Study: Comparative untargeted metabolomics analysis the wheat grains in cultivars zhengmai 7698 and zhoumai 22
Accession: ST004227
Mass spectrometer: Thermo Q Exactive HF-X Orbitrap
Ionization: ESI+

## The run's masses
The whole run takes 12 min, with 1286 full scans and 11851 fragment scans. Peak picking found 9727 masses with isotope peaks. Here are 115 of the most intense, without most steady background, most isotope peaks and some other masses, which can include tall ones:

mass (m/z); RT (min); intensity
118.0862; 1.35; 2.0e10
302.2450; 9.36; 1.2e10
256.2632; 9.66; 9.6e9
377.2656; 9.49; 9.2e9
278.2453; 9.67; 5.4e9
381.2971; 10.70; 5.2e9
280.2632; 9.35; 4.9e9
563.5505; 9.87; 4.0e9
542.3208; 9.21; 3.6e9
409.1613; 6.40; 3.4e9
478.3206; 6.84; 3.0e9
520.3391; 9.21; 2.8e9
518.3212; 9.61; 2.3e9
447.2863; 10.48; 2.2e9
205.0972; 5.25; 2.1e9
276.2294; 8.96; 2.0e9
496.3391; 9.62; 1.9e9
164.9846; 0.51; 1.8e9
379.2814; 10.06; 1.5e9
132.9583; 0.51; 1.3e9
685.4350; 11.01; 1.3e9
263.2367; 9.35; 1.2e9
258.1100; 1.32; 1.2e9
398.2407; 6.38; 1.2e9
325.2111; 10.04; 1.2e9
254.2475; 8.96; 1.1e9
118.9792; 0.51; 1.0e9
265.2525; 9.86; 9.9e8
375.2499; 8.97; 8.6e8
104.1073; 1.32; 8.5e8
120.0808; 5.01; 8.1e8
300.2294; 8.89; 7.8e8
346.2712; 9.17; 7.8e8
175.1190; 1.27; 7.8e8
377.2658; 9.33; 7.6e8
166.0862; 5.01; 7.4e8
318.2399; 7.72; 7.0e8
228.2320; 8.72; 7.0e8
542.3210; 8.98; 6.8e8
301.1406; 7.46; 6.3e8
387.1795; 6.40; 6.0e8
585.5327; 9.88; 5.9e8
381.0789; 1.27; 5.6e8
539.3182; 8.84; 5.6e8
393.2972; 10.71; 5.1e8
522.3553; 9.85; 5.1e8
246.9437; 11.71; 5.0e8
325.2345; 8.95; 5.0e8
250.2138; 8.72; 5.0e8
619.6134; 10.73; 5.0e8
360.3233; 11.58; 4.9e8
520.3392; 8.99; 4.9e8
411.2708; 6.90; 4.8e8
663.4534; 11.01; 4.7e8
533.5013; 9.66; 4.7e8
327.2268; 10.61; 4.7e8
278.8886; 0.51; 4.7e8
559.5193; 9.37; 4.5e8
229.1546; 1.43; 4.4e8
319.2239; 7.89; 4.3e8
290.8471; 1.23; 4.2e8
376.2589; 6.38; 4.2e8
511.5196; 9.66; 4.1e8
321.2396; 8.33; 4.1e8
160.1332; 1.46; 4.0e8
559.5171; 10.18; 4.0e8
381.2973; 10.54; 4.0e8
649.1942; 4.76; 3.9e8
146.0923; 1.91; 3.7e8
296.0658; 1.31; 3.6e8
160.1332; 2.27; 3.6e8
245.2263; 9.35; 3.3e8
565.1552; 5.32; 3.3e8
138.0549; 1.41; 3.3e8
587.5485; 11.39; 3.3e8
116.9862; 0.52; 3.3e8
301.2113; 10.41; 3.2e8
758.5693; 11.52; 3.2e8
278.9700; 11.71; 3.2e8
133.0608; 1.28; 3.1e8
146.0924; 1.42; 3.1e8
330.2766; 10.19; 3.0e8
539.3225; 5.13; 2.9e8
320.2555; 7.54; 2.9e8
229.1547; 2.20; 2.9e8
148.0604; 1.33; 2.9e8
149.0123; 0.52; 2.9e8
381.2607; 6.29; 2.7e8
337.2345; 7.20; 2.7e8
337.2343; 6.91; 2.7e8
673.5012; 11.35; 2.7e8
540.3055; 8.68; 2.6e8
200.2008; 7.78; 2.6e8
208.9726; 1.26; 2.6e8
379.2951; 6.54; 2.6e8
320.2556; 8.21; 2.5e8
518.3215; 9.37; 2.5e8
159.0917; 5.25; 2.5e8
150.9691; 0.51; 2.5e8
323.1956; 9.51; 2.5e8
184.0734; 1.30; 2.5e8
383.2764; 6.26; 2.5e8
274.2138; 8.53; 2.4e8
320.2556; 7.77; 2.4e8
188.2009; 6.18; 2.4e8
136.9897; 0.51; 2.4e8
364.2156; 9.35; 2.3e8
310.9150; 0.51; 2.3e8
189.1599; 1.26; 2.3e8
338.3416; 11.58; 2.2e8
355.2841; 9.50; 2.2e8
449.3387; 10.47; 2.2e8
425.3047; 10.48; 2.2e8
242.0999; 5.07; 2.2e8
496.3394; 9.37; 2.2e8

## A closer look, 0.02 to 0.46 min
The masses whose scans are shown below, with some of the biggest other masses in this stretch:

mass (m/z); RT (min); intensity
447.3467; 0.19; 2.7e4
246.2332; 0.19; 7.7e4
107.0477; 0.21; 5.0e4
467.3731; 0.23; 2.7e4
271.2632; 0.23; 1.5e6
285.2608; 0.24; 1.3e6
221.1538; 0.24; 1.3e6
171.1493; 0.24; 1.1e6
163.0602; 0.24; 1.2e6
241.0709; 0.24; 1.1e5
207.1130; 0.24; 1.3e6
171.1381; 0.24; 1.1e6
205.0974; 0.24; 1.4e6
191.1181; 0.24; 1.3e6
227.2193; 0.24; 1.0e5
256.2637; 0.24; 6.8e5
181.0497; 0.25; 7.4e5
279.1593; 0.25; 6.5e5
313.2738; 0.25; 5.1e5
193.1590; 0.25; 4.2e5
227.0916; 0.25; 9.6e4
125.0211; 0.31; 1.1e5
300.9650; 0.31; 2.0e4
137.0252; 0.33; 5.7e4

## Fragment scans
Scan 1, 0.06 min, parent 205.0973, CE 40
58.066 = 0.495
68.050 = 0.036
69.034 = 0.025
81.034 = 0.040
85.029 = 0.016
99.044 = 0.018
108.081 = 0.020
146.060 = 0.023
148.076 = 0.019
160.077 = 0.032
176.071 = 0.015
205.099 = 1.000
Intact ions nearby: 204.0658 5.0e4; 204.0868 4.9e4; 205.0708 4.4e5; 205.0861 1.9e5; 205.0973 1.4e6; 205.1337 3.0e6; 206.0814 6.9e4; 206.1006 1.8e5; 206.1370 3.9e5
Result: The ion is C11H13N2O2+. Confidence 0.95.
Fragment ions:
58.066 = C3H8N+ (C8H5NO2 lost)
68.050 = C4H6N+ (C7H7NO2 lost)
69.034 = C4H5O+ (C7H8N2O lost)
81.034 = C5H5O+ (C6H8N2O lost)
108.081 = C7H10N+ (C4H3NO2 lost)
146.060 = C9H8NO+ (C2H5NO lost)
160.077 = C10H10NO+ (CH3NO lost)
205.099 = precursor

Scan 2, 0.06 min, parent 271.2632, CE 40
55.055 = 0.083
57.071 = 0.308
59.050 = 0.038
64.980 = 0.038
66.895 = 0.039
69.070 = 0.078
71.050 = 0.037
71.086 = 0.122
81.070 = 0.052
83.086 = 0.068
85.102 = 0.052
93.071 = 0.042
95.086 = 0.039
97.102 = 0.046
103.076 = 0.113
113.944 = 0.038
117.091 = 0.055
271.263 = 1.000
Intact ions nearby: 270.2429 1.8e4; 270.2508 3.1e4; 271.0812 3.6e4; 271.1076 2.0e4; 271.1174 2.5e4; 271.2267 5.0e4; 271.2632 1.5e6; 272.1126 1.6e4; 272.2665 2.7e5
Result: Likely formula C17H34O2 ([M+H]+, ion C17H35O2+). Confidence 0.95. Class: Fatty Acyls.
Fragment ions:
55.055 = C4H7+
57.071 = C4H9+
59.050 = C3H7O+
69.070 = C5H9+
71.050 = C4H7O+
71.086 = C5H11+
81.070 = C6H9+
83.086 = C6H11+ (C11H24O2 lost)
85.102 = C6H13+ (C11H22O2 lost)
93.071 = C7H9+
95.086 = C7H11+
97.102 = C7H13+ (C10H22O2 lost)
103.076 = C5H11O2+ (C12H24 lost)
117.091 = C6H13O2+ (C11H22 lost)
271.263 = precursor
Candidates for C17H34O2 [M+H]+, with the chance of each:
Methyl hexadecanoate, CCCCCCCCCCCCCCCC(=O)OC 24%
other 76%

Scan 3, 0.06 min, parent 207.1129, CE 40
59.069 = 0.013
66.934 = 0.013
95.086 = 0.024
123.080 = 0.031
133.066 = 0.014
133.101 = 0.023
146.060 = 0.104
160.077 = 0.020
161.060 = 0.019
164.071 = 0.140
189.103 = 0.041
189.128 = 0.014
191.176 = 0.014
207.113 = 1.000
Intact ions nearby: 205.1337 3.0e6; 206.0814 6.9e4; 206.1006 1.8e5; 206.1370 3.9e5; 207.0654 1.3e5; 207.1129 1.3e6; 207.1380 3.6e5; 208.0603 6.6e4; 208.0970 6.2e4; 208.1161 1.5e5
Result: Likely formula C11H14N2O2 ([M+H]+, ion C11H15N2O2+). Confidence 0.97.
Fragment ions:
95.086 = C7H11+ (C4H4N2O2 lost)
123.080 = C8H11O+ (C3H4N2O lost)
133.066 = C9H9O+ (C2H6N2O lost)
133.101 = C10H13+ (CH2N2O2 lost)
146.060 = C9H8NO+ (C2H7NO lost)
160.077 = C10H10NO+ (CH5NO lost)
161.060 = C10H9O2+ (CH6N2 lost)
164.071 = C9H10NO2+ (C2H5N lost)
189.103 = C11H13N2O+ (H2O lost)
207.113 = precursor

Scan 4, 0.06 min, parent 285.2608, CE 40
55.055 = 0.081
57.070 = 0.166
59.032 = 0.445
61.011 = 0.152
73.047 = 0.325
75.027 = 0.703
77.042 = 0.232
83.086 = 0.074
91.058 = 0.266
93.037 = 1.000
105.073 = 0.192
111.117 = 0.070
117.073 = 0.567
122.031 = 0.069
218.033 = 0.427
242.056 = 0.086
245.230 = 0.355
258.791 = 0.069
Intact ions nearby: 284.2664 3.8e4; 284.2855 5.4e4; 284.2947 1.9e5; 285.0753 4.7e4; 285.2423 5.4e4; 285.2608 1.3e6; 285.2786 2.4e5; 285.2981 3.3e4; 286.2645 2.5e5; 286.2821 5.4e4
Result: Fragments with one fitting formula: 111.117 C8H15+, 83.086 C6H11+, 57.070 C4H9+.

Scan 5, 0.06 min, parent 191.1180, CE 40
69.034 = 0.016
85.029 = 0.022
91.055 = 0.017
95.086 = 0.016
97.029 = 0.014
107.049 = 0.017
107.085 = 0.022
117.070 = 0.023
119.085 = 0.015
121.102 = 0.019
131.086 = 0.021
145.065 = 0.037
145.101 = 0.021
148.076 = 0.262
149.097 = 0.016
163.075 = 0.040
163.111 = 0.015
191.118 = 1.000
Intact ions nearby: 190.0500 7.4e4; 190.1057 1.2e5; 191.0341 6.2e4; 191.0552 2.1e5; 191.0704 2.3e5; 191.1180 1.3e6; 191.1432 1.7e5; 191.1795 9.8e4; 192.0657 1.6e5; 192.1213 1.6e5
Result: The ion is C11H15N2O+. Possibly formed in the source. Confidence 1.00.
Fragment ions:
69.034 = C4H5O+ (C7H10N2 lost)
91.055 = C7H7+ (C4H8N2O lost)
95.086 = C7H11+ (C4H4N2O lost)
107.049 = C7H7O+ (C4H8N2 lost)
107.085 = C8H11+ (C3H4N2O lost)
117.070 = C9H9+ (C2H6N2O lost)
119.085 = C9H11+ (C2H4N2O lost)
121.102 = C9H13+ (C2H2N2O lost)
131.086 = C10H11+ (CH4N2O lost)
145.065 = C10H9O+ (CH6N2 lost)
148.076 = C9H10NO+ (C2H5N lost)
149.097 = C10H13O+ (CH2N2 lost)
191.118 = precursor

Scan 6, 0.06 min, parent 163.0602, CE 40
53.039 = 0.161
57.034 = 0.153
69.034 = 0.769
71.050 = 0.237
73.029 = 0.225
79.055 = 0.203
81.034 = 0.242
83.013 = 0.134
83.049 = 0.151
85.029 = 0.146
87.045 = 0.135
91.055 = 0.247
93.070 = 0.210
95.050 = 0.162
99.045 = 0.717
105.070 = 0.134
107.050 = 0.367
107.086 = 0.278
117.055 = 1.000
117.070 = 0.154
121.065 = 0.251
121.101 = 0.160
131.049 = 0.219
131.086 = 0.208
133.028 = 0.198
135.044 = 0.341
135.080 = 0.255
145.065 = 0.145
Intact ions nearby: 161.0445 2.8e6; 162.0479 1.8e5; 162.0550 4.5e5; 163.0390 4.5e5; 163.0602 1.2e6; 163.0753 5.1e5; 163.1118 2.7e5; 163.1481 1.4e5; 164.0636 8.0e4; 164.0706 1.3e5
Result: The ion is C6H11O5+. Confidence 0.99.
Fragment ions:
53.039 = C4H5+ (C2H6O5 lost)
57.034 = C3H5O+ (C3H6O4 lost)
69.034 = C4H5O+ (C2H6O4 lost)
71.050 = C4H7O+ (C2H4O4 lost)
73.029 = C3H5O2+ (C3H6O3 lost)
81.034 = C5H5O+
83.013 = C4H3O2+
83.049 = C5H7O+ (CH4O4 lost)
85.029 = C4H5O2+ (C2H6O3 lost)
87.045 = C4H7O2+ (C2H4O3 lost)
99.045 = C5H7O2+ (CH2O2 + H2O lost)
117.055 = C5H9O3+ (CH2O2 lost)

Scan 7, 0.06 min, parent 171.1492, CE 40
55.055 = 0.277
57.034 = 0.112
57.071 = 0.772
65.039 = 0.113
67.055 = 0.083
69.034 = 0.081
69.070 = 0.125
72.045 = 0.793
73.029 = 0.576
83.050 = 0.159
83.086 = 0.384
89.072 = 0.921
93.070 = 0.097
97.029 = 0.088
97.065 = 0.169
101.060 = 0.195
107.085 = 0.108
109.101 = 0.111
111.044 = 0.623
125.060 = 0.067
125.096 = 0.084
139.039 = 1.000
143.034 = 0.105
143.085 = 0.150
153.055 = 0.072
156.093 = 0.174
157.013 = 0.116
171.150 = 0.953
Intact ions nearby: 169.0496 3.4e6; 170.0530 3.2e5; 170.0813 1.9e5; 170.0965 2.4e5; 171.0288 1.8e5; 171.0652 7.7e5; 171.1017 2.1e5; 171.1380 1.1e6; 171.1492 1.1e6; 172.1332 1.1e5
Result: Best ion formula, uncertain: C9H19N2O+. Confidence 0.59. The spectrum may be mixed.
Fragment ions:
55.055 = C4H7+ (C5H12N2O lost)
57.034 = C3H5O+ (C6H14N2 lost)
57.071 = C4H9+ (C5H10N2O lost)
65.039 = C5H5+
67.055 = C5H7+ (C4H12N2O lost)
69.034 = C4H5O+ (C5H14N2 lost)
69.070 = C5H9+ (C4H10N2O lost)
72.045 = C3H6NO+ (C6H13N lost)
83.050 = C5H7O+ (C4H12N2 lost)
83.086 = C6H11+ (C3H8N2O lost)
89.072 = C3H9N2O+ (C6H10 lost)
93.070 = C7H9+
97.065 = C6H9O+ (C3H10N2 lost)
107.085 = C8H11+
109.101 = C8H13+ (CH6N2O lost)
125.096 = C8H13O+ (CH6N2 lost)
171.150 = precursor

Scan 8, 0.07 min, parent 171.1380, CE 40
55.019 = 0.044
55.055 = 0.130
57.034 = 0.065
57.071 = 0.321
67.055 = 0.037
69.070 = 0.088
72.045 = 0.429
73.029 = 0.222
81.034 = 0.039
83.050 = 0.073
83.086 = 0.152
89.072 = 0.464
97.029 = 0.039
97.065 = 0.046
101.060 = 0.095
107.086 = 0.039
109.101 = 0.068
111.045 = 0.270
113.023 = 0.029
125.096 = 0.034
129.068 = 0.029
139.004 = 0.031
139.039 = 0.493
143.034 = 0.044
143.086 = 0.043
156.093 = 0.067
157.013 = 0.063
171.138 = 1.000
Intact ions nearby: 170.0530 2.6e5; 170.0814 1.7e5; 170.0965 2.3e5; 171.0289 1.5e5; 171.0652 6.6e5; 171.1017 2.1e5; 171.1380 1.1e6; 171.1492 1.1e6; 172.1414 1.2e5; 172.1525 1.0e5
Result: Likely formula C10H18O2 ([M+H]+, ion C10H19O2+). The spectrum may be mixed.

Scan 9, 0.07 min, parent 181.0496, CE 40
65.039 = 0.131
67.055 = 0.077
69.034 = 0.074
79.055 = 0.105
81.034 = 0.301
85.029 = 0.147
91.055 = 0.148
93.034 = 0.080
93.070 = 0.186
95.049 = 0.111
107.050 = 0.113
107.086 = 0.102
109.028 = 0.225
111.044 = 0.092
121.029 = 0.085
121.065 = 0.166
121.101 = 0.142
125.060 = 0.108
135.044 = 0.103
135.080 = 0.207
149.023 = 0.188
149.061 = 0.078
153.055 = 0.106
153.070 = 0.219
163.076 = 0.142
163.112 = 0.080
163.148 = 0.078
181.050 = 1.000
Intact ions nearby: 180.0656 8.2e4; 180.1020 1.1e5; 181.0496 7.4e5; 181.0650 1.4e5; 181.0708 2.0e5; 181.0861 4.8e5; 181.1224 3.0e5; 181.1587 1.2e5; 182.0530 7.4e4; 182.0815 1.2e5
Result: The ion is C9H9O4+. Confidence 1.00.
Fragment ions:
65.039 = C5H5+ (C4H4O4 lost)
67.055 = C5H7+ (C4H2O4 lost)
69.034 = C4H5O+ (C5H4O3 lost)
79.055 = C6H7+ (C3H2O4 lost)
81.034 = C5H5O+ (C4H4O3 lost)
85.029 = C4H5O2+ (C5H4O2 lost)
91.055 = C7H7+ (C2H2O4 lost)
93.034 = C6H5O+ (C3H4O3 lost)
93.070 = C7H9+ (C2O4 lost)
95.049 = C6H7O+ (C3H2O3 lost)
107.050 = C7H7O+ (C2H2O3 lost)
109.028 = C6H5O2+ (C3H4O2 lost)
111.044 = C6H7O2+ (C3H2O2 lost)
121.029 = C7H5O2+ (C2H4O2 lost)
125.060 = C7H9O2+ (C2O2 lost)
135.044 = C8H7O2+ (CH2O2 lost)
149.023 = C8H5O3+ (CH4O lost)
153.055 = C8H9O3+ (CO lost)
181.050 = precursor

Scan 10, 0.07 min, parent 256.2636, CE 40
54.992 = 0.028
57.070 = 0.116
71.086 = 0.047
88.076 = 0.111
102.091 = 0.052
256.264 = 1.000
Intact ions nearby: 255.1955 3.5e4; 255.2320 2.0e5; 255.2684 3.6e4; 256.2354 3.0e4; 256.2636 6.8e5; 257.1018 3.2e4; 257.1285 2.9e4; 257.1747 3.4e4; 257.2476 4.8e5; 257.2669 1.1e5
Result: Tentatively 4-Dodecylmorpholine, CCCCCCCCCCCCN1CCOCC1 or a related isomer (C16H33NO, [M+H]+). Confidence 0.51.
Fragment ions:
57.070 = C4H9+ (C12H25NO lost)
71.086 = C5H11+ (C11H23NO lost)
88.076 = C4H10NO+ (C12H24 lost)
102.091 = C5H12NO+ (C11H22 lost)
256.264 = precursor

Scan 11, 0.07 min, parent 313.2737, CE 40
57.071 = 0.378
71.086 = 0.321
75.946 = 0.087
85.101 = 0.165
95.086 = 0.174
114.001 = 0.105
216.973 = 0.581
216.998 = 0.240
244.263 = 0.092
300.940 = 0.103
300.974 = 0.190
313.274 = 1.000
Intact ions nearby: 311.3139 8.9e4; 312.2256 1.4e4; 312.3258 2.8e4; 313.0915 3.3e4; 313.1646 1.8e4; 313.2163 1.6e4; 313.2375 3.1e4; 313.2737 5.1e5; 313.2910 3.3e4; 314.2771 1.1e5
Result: Best ion formula, uncertain: C19H37O3+.

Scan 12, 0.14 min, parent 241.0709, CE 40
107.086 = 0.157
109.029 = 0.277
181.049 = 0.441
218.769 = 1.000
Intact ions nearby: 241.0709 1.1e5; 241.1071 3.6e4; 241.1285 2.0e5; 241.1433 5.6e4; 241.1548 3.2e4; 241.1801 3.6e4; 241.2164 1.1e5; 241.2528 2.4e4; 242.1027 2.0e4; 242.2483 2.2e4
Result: The ion is C11H13O6+. A better scan would help confirm this. The spectrum may be mixed.

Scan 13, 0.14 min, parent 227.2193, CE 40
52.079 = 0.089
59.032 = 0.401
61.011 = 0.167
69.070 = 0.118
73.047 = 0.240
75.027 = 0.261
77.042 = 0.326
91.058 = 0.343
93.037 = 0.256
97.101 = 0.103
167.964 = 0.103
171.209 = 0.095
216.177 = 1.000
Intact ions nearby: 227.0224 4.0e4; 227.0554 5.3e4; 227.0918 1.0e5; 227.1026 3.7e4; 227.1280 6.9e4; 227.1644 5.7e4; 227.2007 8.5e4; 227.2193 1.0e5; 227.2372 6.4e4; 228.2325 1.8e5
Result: No annotation. The spectrum may be mixed.

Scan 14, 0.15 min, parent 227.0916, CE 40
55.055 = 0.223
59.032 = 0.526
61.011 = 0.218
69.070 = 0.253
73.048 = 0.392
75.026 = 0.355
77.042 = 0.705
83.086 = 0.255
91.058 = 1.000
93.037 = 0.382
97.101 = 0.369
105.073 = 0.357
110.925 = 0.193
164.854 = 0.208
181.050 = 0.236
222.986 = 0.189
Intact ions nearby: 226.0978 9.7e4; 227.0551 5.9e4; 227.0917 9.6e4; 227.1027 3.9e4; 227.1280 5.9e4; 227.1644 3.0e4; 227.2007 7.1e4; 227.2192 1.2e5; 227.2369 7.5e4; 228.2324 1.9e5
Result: Best ion formula, uncertain: C11H15O5+. Another ion of the same compound would help confirm this. Some main peaks are unassigned, so the spectrum may be mixed. The spectrum may be mixed.

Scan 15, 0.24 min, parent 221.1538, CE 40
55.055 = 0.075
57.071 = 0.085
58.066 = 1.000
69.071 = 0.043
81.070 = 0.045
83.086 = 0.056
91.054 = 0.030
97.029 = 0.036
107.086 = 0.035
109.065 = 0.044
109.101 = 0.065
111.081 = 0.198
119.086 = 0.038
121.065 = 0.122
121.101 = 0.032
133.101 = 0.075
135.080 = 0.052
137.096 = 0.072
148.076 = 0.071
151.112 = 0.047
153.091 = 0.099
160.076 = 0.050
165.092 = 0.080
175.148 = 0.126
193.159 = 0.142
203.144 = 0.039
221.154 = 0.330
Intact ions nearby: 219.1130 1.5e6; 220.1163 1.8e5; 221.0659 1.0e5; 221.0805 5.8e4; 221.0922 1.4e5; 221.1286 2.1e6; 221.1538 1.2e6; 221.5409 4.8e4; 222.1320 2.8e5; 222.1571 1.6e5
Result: Best ion formula, uncertain: C14H21O2+. The spectrum may be mixed.

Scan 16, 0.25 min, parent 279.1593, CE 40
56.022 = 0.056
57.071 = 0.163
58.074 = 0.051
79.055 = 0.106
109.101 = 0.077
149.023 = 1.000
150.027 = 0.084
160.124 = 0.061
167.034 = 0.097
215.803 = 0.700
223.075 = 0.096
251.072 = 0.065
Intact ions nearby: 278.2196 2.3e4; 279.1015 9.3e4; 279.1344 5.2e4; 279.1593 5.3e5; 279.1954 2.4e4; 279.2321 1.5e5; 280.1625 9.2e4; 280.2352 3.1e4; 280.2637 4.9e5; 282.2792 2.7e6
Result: Likely formula C16H22O4 ([M+H]+, ion C16H23O4+). Confidence 0.74. Class: Benzene and substituted derivatives.
Fragment ions:
57.071 = C4H9+
79.055 = C6H7+
109.101 = C8H13+ (C8H10O4 lost)
149.023 = C8H5O3+ (C8H18O lost)
167.034 = C8H7O4+ (C8H16 lost)
Candidates for C16H22O4 [M+H]+, with the chance of each:
Octyl hydrogen phthalate, CCCCCCCCOC(=O)c1ccccc1C(=O)O 19%
Diisobutyl phthalate, CC(C)COC(=O)c1ccccc1C(=O)OCC(C)C 8%
Dibutyl phthalate, CCCCOC(=O)c1ccccc1C(=O)OCCCC 6%
other 67%

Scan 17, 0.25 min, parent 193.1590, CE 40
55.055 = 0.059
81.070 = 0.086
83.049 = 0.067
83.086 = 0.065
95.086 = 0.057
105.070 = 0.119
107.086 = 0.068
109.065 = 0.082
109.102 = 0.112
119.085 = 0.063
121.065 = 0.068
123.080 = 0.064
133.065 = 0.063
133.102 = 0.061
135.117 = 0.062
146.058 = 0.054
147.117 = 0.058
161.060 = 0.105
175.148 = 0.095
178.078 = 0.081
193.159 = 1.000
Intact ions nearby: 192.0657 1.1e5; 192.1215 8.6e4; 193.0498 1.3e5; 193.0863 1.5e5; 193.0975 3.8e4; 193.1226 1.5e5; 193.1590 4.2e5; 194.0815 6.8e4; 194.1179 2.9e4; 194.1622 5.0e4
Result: The ion is C13H21O+. Confidence 0.99.
Fragment ions:
55.055 = C4H7+ (C9H14O lost)
81.070 = C6H9+ (C7H12O lost)
83.049 = C5H7O+ (C8H14 lost)
83.086 = C6H11+ (C7H10O lost)
95.086 = C7H11+ (C6H10O lost)
105.070 = C8H9+ (C5H12O lost)
107.086 = C8H11+ (C5H10O lost)
109.065 = C7H9O+ (C6H12 lost)
109.102 = C8H13+ (C5H8O lost)
119.085 = C9H11+ (C4H10O lost)
121.065 = C8H9O+ (C5H12 lost)
133.102 = C10H13+ (C3H8O lost)
135.117 = C10H15+ (C3H6O lost)
147.117 = C11H15+ (C2H6O lost)
175.148 = C13H19+ (H2O lost)
193.159 = precursor

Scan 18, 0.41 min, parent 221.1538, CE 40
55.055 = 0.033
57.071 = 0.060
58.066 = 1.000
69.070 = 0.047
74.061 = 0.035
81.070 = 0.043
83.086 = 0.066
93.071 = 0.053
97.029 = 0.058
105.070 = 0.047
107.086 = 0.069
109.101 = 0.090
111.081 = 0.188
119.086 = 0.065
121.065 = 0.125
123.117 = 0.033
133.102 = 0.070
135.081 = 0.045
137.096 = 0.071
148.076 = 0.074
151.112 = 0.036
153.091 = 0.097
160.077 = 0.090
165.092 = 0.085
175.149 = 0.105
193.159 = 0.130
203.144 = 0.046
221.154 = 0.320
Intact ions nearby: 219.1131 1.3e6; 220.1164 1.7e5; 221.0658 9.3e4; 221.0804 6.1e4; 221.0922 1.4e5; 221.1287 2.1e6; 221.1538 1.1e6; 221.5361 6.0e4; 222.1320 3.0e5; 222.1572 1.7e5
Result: Best ion formula, uncertain: C14H21O2+. The spectrum may be mixed.

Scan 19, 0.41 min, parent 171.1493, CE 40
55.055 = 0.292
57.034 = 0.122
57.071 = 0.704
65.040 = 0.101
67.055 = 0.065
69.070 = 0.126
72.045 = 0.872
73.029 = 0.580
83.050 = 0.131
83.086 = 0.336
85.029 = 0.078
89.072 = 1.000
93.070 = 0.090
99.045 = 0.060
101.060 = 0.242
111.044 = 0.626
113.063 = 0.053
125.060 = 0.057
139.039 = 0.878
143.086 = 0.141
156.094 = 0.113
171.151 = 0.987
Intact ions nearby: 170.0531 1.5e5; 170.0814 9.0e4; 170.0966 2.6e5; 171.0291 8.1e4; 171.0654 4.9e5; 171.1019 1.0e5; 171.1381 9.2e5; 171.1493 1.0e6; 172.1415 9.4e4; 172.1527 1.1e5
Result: The ion is C9H19N2O+. Confidence 0.91.
Fragment ions:
55.055 = C4H7+ (C5H12N2O lost)
57.034 = C3H5O+ (C6H14N2 lost)
57.071 = C4H9+ (C5H10N2O lost)
65.040 = C5H5+
67.055 = C5H7+ (C4H12N2O lost)
69.070 = C5H9+ (C4H10N2O lost)
72.045 = C3H6NO+ (C6H13N lost)
83.050 = C5H7O+ (C4H12N2 lost)
83.086 = C6H11+ (C3H8N2O lost)
89.072 = C3H9N2O+ (C6H10 lost)
93.070 = C7H9+
171.151 = precursor
Candidates for C9H18N2O [M+H]+, with the chance of each:
3-Cyclohexyl-1,1-dimethylurea, CN(C)C(=O)NC1CCCCC1 11%
other 89%

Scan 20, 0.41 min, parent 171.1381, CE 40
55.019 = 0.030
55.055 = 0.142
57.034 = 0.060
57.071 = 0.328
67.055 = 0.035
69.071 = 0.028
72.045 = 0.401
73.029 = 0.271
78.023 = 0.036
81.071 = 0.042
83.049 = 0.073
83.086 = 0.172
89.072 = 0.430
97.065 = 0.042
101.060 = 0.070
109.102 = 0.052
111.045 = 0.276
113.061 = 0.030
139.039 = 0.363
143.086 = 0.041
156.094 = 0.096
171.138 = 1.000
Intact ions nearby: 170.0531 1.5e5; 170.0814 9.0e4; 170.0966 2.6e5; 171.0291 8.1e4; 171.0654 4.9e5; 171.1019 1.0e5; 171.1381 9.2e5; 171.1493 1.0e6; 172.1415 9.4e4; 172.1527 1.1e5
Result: Likely formula C10H18O2 ([M+H]+, ion C10H19O2+). The spectrum may be mixed.

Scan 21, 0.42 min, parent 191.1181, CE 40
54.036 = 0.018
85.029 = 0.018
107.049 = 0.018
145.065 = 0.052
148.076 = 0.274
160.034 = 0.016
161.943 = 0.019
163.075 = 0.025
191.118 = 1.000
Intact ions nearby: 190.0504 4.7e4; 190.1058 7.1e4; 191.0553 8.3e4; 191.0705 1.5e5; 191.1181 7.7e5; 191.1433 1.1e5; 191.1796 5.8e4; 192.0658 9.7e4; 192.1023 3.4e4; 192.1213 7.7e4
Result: Best structure, with high confidence: Cytisine, O=c1cccc2n1CC1CNCC2C1 (C11H14N2O, [M+H]+). Confidence 0.93. Class: Lupin alkaloids. A better scan would help confirm this.
Fragment ions:
107.049 = C7H7O+ (C4H8N2 lost)
145.065 = C10H9O+ (CH6N2 lost)
148.076 = C9H10NO+ (C2H5N lost)
191.118 = precursor
Candidates for C11H14N2O [M+H]+, with the chance of each:
Cytisine, O=c1cccc2n1CC1CNCC2C1 93%
other 7%

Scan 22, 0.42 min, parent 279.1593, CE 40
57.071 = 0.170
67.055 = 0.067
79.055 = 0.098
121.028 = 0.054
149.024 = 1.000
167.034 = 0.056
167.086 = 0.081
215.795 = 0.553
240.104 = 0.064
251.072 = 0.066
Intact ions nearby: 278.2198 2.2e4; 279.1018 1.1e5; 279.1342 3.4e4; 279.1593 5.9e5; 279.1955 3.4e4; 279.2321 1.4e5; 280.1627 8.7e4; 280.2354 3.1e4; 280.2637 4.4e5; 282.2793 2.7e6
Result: Tentatively Dibutyl phthalate, CCCCOC(=O)c1ccccc1C(=O)OCCCC or a related isomer (C16H22O4, [M+H]+). Confidence 0.52. Class: Benzene and substituted derivatives.
Fragment ions:
57.071 = C4H9+
67.055 = C5H7+
79.055 = C6H7+
149.024 = C8H5O3+ (C8H18O lost)
167.034 = C8H7O4+ (C8H16 lost)
167.086 = C13H11+

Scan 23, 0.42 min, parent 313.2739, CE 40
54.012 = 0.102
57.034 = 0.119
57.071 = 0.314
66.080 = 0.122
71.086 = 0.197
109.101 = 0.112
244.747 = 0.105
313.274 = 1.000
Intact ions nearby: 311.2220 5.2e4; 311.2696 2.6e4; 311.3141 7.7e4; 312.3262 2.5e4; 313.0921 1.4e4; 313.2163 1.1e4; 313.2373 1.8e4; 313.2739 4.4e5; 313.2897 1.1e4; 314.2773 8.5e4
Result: The ion is C19H37O3+. Confidence 1.00.
Fragment ions:
57.034 = C3H5O+
57.071 = C4H9+
71.086 = C5H11+
109.101 = C8H13+
313.274 = precursor

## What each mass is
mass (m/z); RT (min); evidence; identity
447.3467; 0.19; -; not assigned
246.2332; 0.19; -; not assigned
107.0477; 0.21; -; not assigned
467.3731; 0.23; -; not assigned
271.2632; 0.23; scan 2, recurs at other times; probably C17H34O2 [M+H]+ (perhaps background, or a peak's tail)
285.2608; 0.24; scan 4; not assigned
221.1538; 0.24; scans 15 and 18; tentatively C14H21O2+ (the spectrum may be mixed)
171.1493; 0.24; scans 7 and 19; tentatively C9H19N2O+ (the spectrum may be mixed)
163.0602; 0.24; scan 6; C6H11O5+
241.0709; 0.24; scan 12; probably C11H13O6+ (the spectrum may be mixed)
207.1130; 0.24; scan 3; probably C11H14N2O2 [M+H]+
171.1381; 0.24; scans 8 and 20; probably C10H18O2 [M+H]+ (the spectrum may be mixed)
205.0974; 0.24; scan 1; C11H13N2O2+
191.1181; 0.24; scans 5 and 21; likely Cytisine, C11H14N2O [M+H]+
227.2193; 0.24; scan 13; not assigned
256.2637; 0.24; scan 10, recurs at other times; tentatively 4-Dodecylmorpholine or an isomer, C16H33NO [M+H]+, usually a lab contaminant (perhaps background, or a peak's tail)
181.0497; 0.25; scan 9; C9H9O4+
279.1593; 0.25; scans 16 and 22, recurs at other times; tentatively Dibutyl phthalate or an isomer, C16H22O4 [M+H]+, usually a lab contaminant (perhaps background, or a peak's tail)
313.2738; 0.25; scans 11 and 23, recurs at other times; tentatively C19H37O3+ (perhaps background, or a peak's tail)
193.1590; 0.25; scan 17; C13H21O+
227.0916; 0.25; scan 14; tentatively C11H15O5+ (the spectrum may be mixed)
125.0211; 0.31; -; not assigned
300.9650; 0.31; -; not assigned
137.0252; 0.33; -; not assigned